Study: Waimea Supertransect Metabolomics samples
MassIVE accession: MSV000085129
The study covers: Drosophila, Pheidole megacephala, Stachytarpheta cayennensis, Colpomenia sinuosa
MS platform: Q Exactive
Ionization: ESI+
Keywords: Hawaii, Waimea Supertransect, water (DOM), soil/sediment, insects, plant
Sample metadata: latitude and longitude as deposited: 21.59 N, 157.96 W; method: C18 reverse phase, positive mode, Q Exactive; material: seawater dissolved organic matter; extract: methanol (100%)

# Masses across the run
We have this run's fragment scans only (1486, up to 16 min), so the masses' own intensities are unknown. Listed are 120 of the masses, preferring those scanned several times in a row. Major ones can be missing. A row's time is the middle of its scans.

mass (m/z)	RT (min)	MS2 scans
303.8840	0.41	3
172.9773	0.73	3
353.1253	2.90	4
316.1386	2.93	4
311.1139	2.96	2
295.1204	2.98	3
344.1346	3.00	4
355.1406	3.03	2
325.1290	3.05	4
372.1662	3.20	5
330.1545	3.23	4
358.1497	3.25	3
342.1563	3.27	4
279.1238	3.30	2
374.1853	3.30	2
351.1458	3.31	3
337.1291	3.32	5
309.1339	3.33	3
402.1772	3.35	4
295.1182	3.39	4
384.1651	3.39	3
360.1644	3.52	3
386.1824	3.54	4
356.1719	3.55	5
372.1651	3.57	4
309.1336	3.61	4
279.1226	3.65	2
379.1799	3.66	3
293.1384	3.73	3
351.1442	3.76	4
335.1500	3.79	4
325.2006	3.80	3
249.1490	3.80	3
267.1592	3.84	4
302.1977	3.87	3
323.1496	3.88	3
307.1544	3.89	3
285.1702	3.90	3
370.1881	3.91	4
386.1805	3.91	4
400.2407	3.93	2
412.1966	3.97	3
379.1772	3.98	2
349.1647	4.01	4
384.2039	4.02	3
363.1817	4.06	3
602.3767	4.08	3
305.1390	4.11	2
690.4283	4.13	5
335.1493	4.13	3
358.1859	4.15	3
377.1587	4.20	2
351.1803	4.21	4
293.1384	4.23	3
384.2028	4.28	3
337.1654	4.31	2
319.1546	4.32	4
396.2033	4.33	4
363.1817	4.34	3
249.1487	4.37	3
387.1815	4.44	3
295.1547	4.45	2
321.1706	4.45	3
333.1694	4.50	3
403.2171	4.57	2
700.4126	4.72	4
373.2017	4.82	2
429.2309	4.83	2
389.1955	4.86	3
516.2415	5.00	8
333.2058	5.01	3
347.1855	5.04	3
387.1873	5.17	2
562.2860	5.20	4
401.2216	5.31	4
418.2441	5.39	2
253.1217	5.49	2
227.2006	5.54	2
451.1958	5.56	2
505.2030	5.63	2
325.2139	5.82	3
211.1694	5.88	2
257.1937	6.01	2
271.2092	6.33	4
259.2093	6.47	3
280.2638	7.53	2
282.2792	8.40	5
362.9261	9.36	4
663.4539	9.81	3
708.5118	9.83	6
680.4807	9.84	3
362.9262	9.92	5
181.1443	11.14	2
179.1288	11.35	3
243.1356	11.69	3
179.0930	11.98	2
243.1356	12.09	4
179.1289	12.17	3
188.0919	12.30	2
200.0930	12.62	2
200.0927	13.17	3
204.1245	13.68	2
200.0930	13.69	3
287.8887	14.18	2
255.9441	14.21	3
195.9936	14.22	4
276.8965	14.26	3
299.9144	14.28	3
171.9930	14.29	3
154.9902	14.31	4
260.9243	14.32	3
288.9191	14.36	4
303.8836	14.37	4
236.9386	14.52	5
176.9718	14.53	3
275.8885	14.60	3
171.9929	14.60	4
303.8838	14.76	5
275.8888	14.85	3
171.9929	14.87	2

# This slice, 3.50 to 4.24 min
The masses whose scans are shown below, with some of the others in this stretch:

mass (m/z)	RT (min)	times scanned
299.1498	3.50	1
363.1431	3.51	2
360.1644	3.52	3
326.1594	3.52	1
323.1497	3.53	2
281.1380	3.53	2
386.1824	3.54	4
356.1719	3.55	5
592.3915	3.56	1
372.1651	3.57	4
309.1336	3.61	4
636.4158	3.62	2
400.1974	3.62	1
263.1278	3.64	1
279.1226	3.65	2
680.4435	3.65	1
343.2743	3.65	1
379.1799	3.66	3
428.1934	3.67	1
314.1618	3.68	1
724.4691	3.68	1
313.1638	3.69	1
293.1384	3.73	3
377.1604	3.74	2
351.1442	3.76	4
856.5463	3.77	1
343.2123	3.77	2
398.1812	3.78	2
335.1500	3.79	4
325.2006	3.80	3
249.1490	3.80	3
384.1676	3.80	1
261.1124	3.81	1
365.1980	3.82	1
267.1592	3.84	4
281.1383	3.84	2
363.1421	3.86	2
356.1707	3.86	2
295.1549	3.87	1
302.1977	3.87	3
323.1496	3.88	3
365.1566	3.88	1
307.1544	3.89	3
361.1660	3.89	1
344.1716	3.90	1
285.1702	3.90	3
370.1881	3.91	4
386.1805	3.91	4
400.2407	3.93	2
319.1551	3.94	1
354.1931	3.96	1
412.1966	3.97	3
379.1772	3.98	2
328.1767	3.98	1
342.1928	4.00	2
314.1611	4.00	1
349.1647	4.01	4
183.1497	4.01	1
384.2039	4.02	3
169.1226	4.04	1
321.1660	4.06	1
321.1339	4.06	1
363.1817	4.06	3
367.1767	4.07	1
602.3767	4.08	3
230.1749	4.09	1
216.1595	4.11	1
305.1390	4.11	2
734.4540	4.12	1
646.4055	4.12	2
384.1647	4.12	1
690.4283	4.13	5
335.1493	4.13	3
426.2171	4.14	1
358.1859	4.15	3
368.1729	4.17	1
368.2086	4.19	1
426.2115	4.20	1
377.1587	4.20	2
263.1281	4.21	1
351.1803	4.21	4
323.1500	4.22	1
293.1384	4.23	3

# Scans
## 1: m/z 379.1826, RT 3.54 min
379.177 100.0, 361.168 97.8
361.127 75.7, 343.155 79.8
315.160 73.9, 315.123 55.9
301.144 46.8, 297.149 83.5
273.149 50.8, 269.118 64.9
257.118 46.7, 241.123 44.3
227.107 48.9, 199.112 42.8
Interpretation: Reads as calcium adduct ion (CaC16H34NO4Cl+).

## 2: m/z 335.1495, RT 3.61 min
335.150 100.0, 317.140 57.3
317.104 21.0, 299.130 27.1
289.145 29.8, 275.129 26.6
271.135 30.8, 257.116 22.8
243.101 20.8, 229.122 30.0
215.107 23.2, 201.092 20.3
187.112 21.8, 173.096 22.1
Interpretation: C18H23O6+; most likely C18H22O6 as [M+H]+. No structure assigned.
Assigned peaks: 173.096 C12H13O+; 187.112 C13H15O+; 201.092 C13H13O2+; 215.107 C14H15O2+; 229.122 C15H17O2+; 271.135 C17H19O3+; 275.129 C16H19O4+; 289.145 C17H21O4+; 299.130 C18H19O4+; 317.140 C18H21O5+; 335.150 C18H23O6+ precursor

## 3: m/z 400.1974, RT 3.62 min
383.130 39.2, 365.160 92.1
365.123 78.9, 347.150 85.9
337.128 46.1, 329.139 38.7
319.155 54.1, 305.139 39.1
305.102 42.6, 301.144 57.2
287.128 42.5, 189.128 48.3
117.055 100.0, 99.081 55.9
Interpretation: C19H30NO8+; most likely C19H26O8 as [M+NH4]+. No structure assigned. This scan alone may not settle the call.
Assigned peaks: 99.081 C6H11O+; 117.055 C5H9O3+; 189.128 C13H17O+; 287.128 C17H19O4+; 301.144 C18H21O4+; 305.102 C16H17O6+; 305.139 C17H21O5+; 319.155 C18H23O5+; 329.139 C19H21O5+; 337.128 C17H21O7+; 347.150 C19H23O6+; 365.160 C19H25O7+

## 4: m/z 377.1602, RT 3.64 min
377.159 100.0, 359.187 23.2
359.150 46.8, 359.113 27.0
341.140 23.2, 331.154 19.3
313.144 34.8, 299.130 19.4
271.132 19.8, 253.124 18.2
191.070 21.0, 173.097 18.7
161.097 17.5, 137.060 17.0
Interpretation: C20H25O7+; most likely C20H24O7 as [M+H]+. No structure assigned.
Assigned peaks: 137.060 C8H9O2+; 161.097 C11H13O+; 173.097 C12H13O+; 191.070 C11H11O3+; 253.124 C17H17O2+; 299.130 C18H19O4+; 313.144 C19H21O4+; 331.154 C19H23O5+; 341.140 C20H21O5+; 359.150 C20H23O6+; 377.159 C20H25O7+ precursor

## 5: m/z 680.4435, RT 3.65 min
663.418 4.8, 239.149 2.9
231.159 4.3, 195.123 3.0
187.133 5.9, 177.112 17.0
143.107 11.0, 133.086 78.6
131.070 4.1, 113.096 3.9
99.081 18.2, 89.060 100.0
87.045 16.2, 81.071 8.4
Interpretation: [M+NH4]+ of C30H62O15; a weak lead is OCCOCCOCCOCCOCCOCCOCCCCOCCOCCOCCOCCOCCOCCOCCO or something close to it.
Assigned peaks: 81.071 C6H9+; 87.045 C4H7O2+; 89.060 C4H9O2+; 99.081 C6H11O+; 131.070 C6H11O3+; 133.086 C6H13O3+; 143.107 C8H15O2+; 177.112 C8H17O4+; 187.133 C10H19O3+; 231.159 C12H23O4+; 663.418 C30H63O15+

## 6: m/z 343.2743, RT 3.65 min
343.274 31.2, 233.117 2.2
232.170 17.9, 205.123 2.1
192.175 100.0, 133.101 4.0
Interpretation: C22H35N2O+; most likely C22H34N2O as [M+H]+. No structure assigned.
Assigned peaks: 133.101 C10H13+; 192.175 C13H22N+; 232.170 C15H22NO+; 343.274 C22H35N2O+ precursor

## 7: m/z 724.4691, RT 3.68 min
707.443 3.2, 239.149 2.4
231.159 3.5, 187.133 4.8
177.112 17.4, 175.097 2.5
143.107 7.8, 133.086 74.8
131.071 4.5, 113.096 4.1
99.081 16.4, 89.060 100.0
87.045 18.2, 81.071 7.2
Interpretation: Tentative composition C32H70NO16+.
Assigned peaks: 81.071 C6H9+; 87.045 C4H7O2+; 89.060 C4H9O2+; 99.081 C6H11O+; 113.096 C7H13O+; 131.071 C6H11O3+; 133.086 C6H13O3+; 143.107 C8H15O2+; 177.112 C8H17O4+; 187.133 C10H19O3+
Candidates for C32H66O16 [M+NH4]+, with the chance of each: OCCOCCOCCOCCOCCOCCOCCOCCCCOCCOCCOCCOCCOCCOCCOCCO (in silico) (0.11); CCOCCOCCOCCOCCOCCOCCOCCOCCOCCOCCOCCOCCOCCOCCOCCO (0.04); something else (0.85)

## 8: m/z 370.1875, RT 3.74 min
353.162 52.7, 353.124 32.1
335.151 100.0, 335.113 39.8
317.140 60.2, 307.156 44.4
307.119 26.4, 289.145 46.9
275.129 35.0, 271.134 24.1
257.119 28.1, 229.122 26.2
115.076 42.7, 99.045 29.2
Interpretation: Reads as calcium adduct ion (CaC17H32NO5+).

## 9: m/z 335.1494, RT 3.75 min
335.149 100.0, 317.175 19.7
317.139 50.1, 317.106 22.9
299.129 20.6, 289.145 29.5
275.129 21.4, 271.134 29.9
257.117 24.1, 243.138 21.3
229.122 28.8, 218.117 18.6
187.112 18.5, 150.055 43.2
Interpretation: C18H23O6+; most likely C18H22O6 as [M+H]+. No structure assigned. This scan alone may not settle the call.
Assigned peaks: 187.112 C13H15O+; 257.117 C16H17O3+; 271.134 C17H19O3+; 275.129 C16H19O4+; 289.145 C17H21O4+; 299.129 C18H19O4+; 317.139 C18H21O5+; 335.149 C18H23O6+ precursor

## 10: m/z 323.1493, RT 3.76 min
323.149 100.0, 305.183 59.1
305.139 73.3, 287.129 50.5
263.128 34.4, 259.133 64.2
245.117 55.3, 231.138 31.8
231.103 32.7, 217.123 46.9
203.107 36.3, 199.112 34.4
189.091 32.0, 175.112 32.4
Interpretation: C17H23O6+; most likely C17H22O6 as [M+H]+. No structure assigned.
Assigned peaks: 175.112 C12H15O+; 189.091 C12H13O2+; 199.112 C14H15O+; 203.107 C13H15O2+; 217.123 C14H17O2+; 231.103 C14H15O3+; 245.117 C15H17O3+; 259.133 C16H19O3+; 263.128 C15H19O4+; 287.129 C17H19O4+; 305.139 C17H21O5+; 323.149 C17H23O6+ precursor

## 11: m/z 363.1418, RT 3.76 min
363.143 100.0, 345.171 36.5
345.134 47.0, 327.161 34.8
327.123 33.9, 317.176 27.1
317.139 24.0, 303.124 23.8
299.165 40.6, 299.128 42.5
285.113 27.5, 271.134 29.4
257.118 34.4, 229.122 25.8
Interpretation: C19H23O7+; most likely C19H22O7 as [M+H]+. No structure assigned. This scan alone may not settle the call.
Assigned peaks: 257.118 C16H17O3+; 271.134 C17H19O3+; 285.113 C17H17O4+; 299.128 C18H19O4+; 303.124 C17H19O5+; 317.139 C18H21O5+; 327.123 C19H19O5+; 345.134 C19H21O6+; 363.143 C19H23O7+ precursor

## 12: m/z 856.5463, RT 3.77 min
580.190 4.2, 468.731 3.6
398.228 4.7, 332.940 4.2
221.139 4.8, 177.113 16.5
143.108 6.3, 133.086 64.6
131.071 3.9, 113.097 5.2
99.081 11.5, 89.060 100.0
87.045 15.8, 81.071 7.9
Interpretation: Tentative composition C38H82NO19+.
Assigned peaks: 81.071 C6H9+; 87.045 C4H7O2+; 89.060 C4H9O2+; 99.081 C6H11O+; 113.097 C7H13O+; 133.086 C6H13O3+; 143.108 C8H15O2+; 177.113 C8H17O4+; 221.139 C10H21O5+
Candidates for C38H78O19 [M+NH4]+, with the chance of each: CCC(CO)(COCCOCCOCCOCCOCCOCCOCCOCCO)COCCOCCOCCOCCOCCOCCOCCOCCO (in silico) (0.08); OCCOCCOCCOCCOCCOCCOCCOCCOCCCCOCCOCCOCCOCCOCCOCCOCCOCCOCCO (0.04); something else (0.88)

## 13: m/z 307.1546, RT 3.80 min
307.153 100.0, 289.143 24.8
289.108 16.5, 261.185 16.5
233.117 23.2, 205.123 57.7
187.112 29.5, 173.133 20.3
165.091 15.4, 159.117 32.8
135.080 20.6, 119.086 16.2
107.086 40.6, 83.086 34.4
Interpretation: Tentative composition C15H24NaO5+.
Assigned peaks: 83.086 C6H11+; 107.086 C8H11+; 119.086 C9H11+; 135.080 C9H11O+; 159.117 C12H15+; 165.091 C10H13O2+; 173.133 C13H17+; 187.112 C13H15O+; 205.123 C13H17O2+; 233.117 C14H17O3+; 289.143 C15H22NaO4+; 307.153 C15H24NaO5+ precursor

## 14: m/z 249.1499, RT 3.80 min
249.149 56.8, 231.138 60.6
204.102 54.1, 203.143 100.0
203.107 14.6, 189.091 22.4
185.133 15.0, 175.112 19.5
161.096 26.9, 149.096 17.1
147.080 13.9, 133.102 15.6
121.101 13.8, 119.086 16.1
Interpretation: C15H21O3+; most likely C15H20O3 as [M+H]+. No structure assigned.
Assigned peaks: 119.086 C9H11+; 121.101 C9H13+; 133.102 C10H13+; 147.080 C10H11O+; 149.096 C10H13O+; 161.096 C11H13O+; 175.112 C12H15O+; 185.133 C14H17+; 189.091 C12H13O2+; 203.107 C13H15O2+; 203.143 C14H19O+; 231.138 C15H19O2+; 249.149 C15H21O3+ precursor

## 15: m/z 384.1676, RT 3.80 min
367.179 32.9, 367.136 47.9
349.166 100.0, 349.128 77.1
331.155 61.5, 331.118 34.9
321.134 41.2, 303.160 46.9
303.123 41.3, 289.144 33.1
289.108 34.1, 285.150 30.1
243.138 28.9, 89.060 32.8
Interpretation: Reads as metal adduct ion.

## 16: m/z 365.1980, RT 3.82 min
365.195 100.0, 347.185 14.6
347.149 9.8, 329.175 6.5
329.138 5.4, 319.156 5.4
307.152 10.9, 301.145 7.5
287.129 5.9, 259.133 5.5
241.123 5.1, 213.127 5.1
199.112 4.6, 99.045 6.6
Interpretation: The ion is C20H29O6+. This scan alone may not settle the call.
Assigned peaks: 99.045 C5H7O2+; 199.112 C14H15O+; 213.127 C15H17O+; 259.133 C16H19O3+; 287.129 C17H19O4+; 301.145 C18H21O4+; 319.156 C18H23O5+; 329.175 C20H25O4+; 347.185 C20H27O5+; 365.195 C20H29O6+ precursor

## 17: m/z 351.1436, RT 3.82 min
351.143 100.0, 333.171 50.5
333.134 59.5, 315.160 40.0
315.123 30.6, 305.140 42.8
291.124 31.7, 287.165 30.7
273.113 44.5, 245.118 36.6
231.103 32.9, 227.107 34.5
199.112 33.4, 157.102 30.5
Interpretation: C18H23O7+; most likely C18H22O7 as [M+H]+. No structure assigned.
Assigned peaks: 157.102 C12H13+; 199.112 C14H15O+; 227.107 C15H15O2+; 231.103 C14H15O3+; 245.118 C15H17O3+; 273.113 C16H17O4+; 291.124 C16H19O5+; 305.140 C17H21O5+; 315.123 C18H19O5+; 333.134 C18H21O6+; 351.143 C18H23O7+ precursor

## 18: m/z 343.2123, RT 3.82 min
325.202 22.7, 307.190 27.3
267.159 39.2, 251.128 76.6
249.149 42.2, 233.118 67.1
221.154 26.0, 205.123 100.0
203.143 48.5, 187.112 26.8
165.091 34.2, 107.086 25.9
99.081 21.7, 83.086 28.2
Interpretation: Tentative composition C18H31O6+.
Assigned peaks: 83.086 C6H11+; 99.081 C6H11O+; 107.086 C8H11+; 165.091 C10H13O2+; 187.112 C13H15O+; 221.154 C14H21O2+; 249.149 C15H21O3+; 267.159 C15H23O4+; 307.190 C18H27O4+; 325.202 C18H29O5+

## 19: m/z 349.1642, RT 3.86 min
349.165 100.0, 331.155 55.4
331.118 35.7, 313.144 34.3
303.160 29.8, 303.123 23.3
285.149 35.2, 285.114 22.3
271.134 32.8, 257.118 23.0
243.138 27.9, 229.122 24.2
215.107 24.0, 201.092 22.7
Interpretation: C19H25O6+; most likely C19H24O6 as [M+H]+. No structure assigned.
Assigned peaks: 201.092 C13H13O2+; 215.107 C14H15O2+; 229.122 C15H17O2+; 243.138 C16H19O2+; 257.118 C16H17O3+; 271.134 C17H19O3+; 285.114 C17H17O4+; 285.149 C18H21O3+; 303.123 C17H19O5+; 303.160 C18H23O4+; 313.144 C19H21O4+; 331.155 C19H23O5+; 349.165 C19H25O6+ precursor

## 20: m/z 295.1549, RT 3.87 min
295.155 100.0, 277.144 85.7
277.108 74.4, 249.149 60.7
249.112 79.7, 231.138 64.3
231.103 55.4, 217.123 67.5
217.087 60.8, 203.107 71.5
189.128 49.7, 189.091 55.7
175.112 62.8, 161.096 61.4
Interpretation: C16H23O5+; most likely C16H22O5 as [M+H]+. No structure assigned.
Assigned peaks: 161.096 C11H13O+; 175.112 C12H15O+; 189.091 C12H13O2+; 189.128 C13H17O+; 203.107 C13H15O2+; 217.087 C13H13O3+; 217.123 C14H17O2+; 231.103 C14H15O3+; 231.138 C15H19O2+; 249.112 C14H17O4+; 249.149 C15H21O3+; 277.144 C16H21O4+; 295.155 C16H23O5+ precursor

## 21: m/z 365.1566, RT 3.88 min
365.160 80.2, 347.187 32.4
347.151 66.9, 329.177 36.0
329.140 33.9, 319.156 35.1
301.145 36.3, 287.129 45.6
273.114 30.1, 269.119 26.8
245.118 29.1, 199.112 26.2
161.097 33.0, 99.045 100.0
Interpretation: Low-mass fragments fit 99.045 C5H7O2+.

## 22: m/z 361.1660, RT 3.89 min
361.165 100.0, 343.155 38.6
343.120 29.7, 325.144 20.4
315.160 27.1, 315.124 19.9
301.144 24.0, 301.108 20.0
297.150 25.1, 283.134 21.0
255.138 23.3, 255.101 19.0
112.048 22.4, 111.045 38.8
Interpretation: C20H25O6+; most likely C20H24O6 as [M+H]+. No structure assigned.
Assigned peaks: 111.045 C6H7O2+; 255.138 C17H19O2+; 283.134 C18H19O3+; 297.150 C19H21O3+; 301.108 C17H17O5+; 301.144 C18H21O4+; 315.124 C18H19O5+; 315.160 C19H23O4+; 325.144 C20H21O4+; 343.155 C20H23O5+; 361.165 C20H25O6+ precursor

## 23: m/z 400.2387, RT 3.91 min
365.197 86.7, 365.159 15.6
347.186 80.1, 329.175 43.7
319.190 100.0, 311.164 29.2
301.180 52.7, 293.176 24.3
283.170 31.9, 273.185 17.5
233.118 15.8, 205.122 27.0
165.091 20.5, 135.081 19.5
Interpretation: Not annotated.

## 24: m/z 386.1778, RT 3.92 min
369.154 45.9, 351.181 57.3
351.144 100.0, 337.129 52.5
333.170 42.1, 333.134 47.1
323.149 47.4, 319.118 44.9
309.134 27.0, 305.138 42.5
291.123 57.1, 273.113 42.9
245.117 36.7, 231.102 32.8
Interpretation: No confident match or formula.

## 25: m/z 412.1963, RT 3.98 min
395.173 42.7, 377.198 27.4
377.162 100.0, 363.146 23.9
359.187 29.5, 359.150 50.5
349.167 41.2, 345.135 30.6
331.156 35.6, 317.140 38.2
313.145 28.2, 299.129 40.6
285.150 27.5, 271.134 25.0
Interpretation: C20H30NO8+; most likely C20H26O8 as [M+NH4]+. No structure assigned. This scan alone may not settle the call.
Assigned peaks: 271.134 C17H19O3+; 285.150 C18H21O3+; 299.129 C18H19O4+; 313.145 C19H21O4+; 317.140 C18H21O5+; 331.156 C19H23O5+; 345.135 C19H21O6+; 349.167 C19H25O6+; 359.150 C20H23O6+; 363.146 C19H23O7+; 377.162 C20H25O7+; 395.173 C20H27O8+

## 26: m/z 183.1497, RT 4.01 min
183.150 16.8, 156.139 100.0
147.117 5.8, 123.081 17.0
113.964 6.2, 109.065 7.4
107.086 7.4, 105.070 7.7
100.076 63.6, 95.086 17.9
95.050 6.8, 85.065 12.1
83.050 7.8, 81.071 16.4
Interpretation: C10H19N2O+; most likely C10H18N2O as [M+H]+. No structure assigned.
Assigned peaks: 81.071 C6H9+; 83.050 C5H7O+; 85.065 C5H9O+; 95.050 C6H7O+; 95.086 C7H11+; 100.076 C5H10NO+; 105.070 C8H9+; 107.086 C8H11+; 109.065 C7H9O+; 123.081 C8H11O+; 156.139 C9H18NO+; 183.150 C10H19N2O+ precursor

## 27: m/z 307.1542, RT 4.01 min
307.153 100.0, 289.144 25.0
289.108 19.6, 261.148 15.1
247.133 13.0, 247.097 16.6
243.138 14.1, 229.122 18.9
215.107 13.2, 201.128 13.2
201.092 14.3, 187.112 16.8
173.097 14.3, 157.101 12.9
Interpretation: Losses from the precursor: H2O to 289.144, C2H4O2 to 247.133, CH2O2 + H2O to 243.138. Low-mass fragments fit 157.101 C12H13+.

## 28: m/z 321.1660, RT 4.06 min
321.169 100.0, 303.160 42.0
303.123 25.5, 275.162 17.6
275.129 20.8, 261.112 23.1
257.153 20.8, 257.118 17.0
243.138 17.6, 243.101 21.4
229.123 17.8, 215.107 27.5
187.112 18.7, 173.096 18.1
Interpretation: Tentative composition C16H26NaO5+. This ion alone may not settle the call.
Assigned peaks: 173.096 C12H13O+; 187.112 C13H15O+; 215.107 C14H15O2+; 229.123 C15H17O2+; 243.138 C16H19O2+; 257.153 C15H22NaO2+; 261.112 C13H18NaO4+; 275.162 C15H24NaO3+; 303.160 C16H24NaO4+; 321.169 C16H26NaO5+ precursor

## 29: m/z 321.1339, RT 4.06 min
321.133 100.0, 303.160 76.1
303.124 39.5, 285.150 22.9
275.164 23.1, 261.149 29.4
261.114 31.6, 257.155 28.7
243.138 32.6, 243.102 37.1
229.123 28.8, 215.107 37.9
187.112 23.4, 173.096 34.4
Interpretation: C17H21O6+; most likely C17H20O6 as [M+H]+. No structure assigned. This scan alone may not settle the call.
Assigned peaks: 173.096 C12H13O+; 187.112 C13H15O+; 215.107 C14H15O2+; 229.123 C15H17O2+; 243.102 C15H15O3+; 243.138 C16H19O2+; 261.114 C15H17O4+; 303.124 C17H19O5+; 321.133 C17H21O6+ precursor

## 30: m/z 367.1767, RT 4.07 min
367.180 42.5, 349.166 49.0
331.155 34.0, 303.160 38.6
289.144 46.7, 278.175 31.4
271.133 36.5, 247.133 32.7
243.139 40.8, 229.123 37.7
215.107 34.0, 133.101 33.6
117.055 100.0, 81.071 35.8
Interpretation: C19H27O7+; most likely C19H26O7 as [M+H]+. No structure assigned. This scan alone may not settle the call.
Assigned peaks: 81.071 C6H9+; 117.055 C5H9O3+; 133.101 C10H13+; 215.107 C14H15O2+; 229.123 C15H17O2+; 243.139 C16H19O2+; 247.133 C15H19O3+; 271.133 C17H19O3+; 289.144 C17H21O4+; 303.160 C18H23O4+; 331.155 C19H23O5+; 349.166 C19H25O6+; 367.180 C19H27O7+ precursor

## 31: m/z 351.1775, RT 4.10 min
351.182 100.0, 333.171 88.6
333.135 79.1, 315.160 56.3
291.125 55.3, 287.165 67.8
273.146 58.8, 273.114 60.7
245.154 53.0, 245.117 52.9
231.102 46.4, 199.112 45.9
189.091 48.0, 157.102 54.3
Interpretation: Tentative composition C19H27O6+.
Assigned peaks: 157.102 C12H13+; 189.091 C12H13O2+; 199.112 C14H15O+; 231.102 C14H15O3+; 245.117 C15H17O3+; 245.154 C16H21O2+; 273.114 C16H17O4+; 287.165 C18H23O3+; 291.125 C16H19O5+; 315.160 C19H23O4+; 333.171 C19H25O5+; 351.182 C19H27O6+ precursor

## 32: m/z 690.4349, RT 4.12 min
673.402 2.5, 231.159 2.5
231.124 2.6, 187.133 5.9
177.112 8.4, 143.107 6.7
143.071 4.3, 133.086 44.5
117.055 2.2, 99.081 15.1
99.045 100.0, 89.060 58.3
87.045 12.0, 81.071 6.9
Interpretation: Low-mass fragments fit 99.081 C6H11O+, 99.045 C5H7O2+, 89.060 C4H9O2+, 87.045 C4H7O2+, 81.071 C6H9+.

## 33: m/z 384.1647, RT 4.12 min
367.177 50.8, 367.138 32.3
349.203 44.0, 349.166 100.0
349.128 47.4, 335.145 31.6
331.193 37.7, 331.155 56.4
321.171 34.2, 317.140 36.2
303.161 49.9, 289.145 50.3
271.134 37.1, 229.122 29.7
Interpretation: C18H26NO8+; most likely C18H22O8 as [M+NH4]+. No structure assigned.
Assigned peaks: 229.122 C15H17O2+; 271.134 C17H19O3+; 289.145 C17H21O4+; 349.128 C18H21O7+; 367.138 C18H23O8+

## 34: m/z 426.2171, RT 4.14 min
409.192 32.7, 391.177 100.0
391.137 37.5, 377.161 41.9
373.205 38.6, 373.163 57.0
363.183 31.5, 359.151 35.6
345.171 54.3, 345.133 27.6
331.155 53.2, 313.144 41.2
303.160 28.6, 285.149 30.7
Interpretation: Losses from the precursor: NH3 to 409.192.

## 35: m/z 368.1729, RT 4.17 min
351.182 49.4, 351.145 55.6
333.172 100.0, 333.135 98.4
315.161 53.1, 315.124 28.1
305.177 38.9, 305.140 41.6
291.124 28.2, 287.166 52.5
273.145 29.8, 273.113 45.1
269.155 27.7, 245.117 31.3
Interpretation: C18H26NO7+; most likely C18H22O7 as [M+NH4]+. No structure assigned.
Assigned peaks: 245.117 C15H17O3+; 273.113 C16H17O4+; 291.124 C16H19O5+; 305.140 C17H21O5+; 315.124 C18H19O5+; 333.135 C18H21O6+; 351.145 C18H23O7+

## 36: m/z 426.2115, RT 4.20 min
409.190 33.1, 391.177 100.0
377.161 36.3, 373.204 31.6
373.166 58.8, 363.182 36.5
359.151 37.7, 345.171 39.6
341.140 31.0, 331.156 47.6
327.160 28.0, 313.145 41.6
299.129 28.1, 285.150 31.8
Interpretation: Tentative composition C21H32NO8+.
Assigned peaks: 285.150 C18H21O3+; 299.129 C18H19O4+; 313.145 C19H21O4+; 327.160 C20H23O4+; 331.156 C19H23O5+; 341.140 C20H21O5+; 345.171 C20H25O5+; 359.151 C20H23O6+; 363.182 C20H27O6+; 373.166 C21H25O6+; 377.161 C20H25O7+; 391.177 C21H27O7+

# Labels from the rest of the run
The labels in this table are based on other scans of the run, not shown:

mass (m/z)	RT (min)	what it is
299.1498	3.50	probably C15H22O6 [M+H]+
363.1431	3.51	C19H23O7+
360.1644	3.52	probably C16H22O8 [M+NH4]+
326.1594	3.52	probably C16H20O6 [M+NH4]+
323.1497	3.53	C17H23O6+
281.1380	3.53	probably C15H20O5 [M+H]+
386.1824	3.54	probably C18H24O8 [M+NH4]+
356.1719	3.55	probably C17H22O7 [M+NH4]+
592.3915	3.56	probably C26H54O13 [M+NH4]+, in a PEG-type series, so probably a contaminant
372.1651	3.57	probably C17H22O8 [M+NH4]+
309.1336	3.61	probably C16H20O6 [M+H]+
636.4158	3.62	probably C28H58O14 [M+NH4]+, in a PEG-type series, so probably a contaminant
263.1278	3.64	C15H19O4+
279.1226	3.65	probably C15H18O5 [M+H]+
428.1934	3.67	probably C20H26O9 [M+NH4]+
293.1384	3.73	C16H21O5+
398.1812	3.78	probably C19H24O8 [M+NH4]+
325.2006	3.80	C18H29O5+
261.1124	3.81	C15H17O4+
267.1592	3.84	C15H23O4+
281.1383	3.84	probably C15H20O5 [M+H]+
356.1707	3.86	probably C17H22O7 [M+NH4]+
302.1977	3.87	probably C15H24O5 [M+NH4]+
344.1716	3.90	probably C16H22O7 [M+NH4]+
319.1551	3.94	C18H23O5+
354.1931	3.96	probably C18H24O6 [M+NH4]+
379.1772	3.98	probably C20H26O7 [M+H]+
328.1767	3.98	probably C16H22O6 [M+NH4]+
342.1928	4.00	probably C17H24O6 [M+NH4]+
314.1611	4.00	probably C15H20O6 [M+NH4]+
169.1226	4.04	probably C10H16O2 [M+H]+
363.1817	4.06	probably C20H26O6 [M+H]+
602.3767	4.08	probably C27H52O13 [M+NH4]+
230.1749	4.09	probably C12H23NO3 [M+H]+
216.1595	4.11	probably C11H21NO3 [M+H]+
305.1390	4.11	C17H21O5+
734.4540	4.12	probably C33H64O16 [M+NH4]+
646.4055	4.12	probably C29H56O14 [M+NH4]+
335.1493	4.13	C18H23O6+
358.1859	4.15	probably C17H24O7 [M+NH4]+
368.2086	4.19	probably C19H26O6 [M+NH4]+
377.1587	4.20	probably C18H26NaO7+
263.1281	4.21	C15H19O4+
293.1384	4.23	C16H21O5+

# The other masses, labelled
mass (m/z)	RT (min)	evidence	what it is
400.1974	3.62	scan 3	probably C19H26O8 [M+NH4]+
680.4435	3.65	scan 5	tentatively OCCOCCOCCOCCOCCOCCOCCCCOCCOCCOCCOCCOCCOCCOCCO or an isomer, C30H62O15 [M+NH4]+, usually a lab contaminant
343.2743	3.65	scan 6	probably C22H34N2O [M+H]+
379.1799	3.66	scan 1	probably a calcium adduct ion
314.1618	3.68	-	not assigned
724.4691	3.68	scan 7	tentatively C32H70NO16+, in a PEG-type series, so probably a contaminant
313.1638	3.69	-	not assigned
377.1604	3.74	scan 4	probably C20H24O7 [M+H]+
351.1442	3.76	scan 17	probably C18H22O7 [M+H]+
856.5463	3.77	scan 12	tentatively C38H82NO19+
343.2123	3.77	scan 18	tentatively C18H31O6+
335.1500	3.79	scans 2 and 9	probably C18H22O6 [M+H]+
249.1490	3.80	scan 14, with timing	probably [M+H-2H2O]+ of the molecule that gives 302.1977 (C15H24O5)
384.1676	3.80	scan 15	probably a metal adduct ion
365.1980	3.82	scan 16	probably C20H29O6+
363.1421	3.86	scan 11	probably C19H22O7 [M+H]+
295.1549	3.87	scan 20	probably C16H22O5 [M+H]+
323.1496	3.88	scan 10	probably C17H22O6 [M+H]+
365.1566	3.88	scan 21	not assigned
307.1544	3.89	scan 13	tentatively C15H24NaO5+
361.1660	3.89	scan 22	probably C20H24O6 [M+H]+
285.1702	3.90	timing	probably [M+H]+ of the molecule that gives 302.1977 (C15H24O5)
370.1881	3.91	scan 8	probably a calcium adduct ion
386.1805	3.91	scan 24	not assigned
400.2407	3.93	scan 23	not assigned
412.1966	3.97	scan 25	probably C20H26O8 [M+NH4]+
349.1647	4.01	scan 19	probably C19H24O6 [M+H]+
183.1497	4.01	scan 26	probably C10H18N2O [M+H]+
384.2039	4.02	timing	probably [M+NH4]+ of the molecule that gives 367.1767 (C19H26O7)
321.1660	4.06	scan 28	tentatively C16H26NaO5+
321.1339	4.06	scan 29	probably C17H20O6 [M+H]+
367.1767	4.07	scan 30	probably C19H26O7 [M+H]+
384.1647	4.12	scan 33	probably C18H22O8 [M+NH4]+
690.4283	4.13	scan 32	not assigned
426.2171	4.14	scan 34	not assigned
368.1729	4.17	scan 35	probably C18H22O7 [M+NH4]+
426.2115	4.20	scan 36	tentatively C21H32NO8+
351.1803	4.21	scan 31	tentatively C19H27O6+
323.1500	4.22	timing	probably [M+H-H2O]+ of the molecule that gives 358.1859 (C17H24O7)

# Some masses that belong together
- At 3.87 min, 3 masses probably come from one molecule, C15H24O5: 302.1977 [M+NH4]+, 285.1702 [M+H]+ and 249.1490 [M+H-2H2O]+.
- At 4.07 min, 2 masses probably come from one molecule, C19H26O7: 367.1767 [M+H]+ and 384.2039 [M+NH4]+.
- At 4.15 min, 2 masses probably come from one molecule, C17H24O7: 358.1859 [M+NH4]+ and 323.1500 [M+H-H2O]+.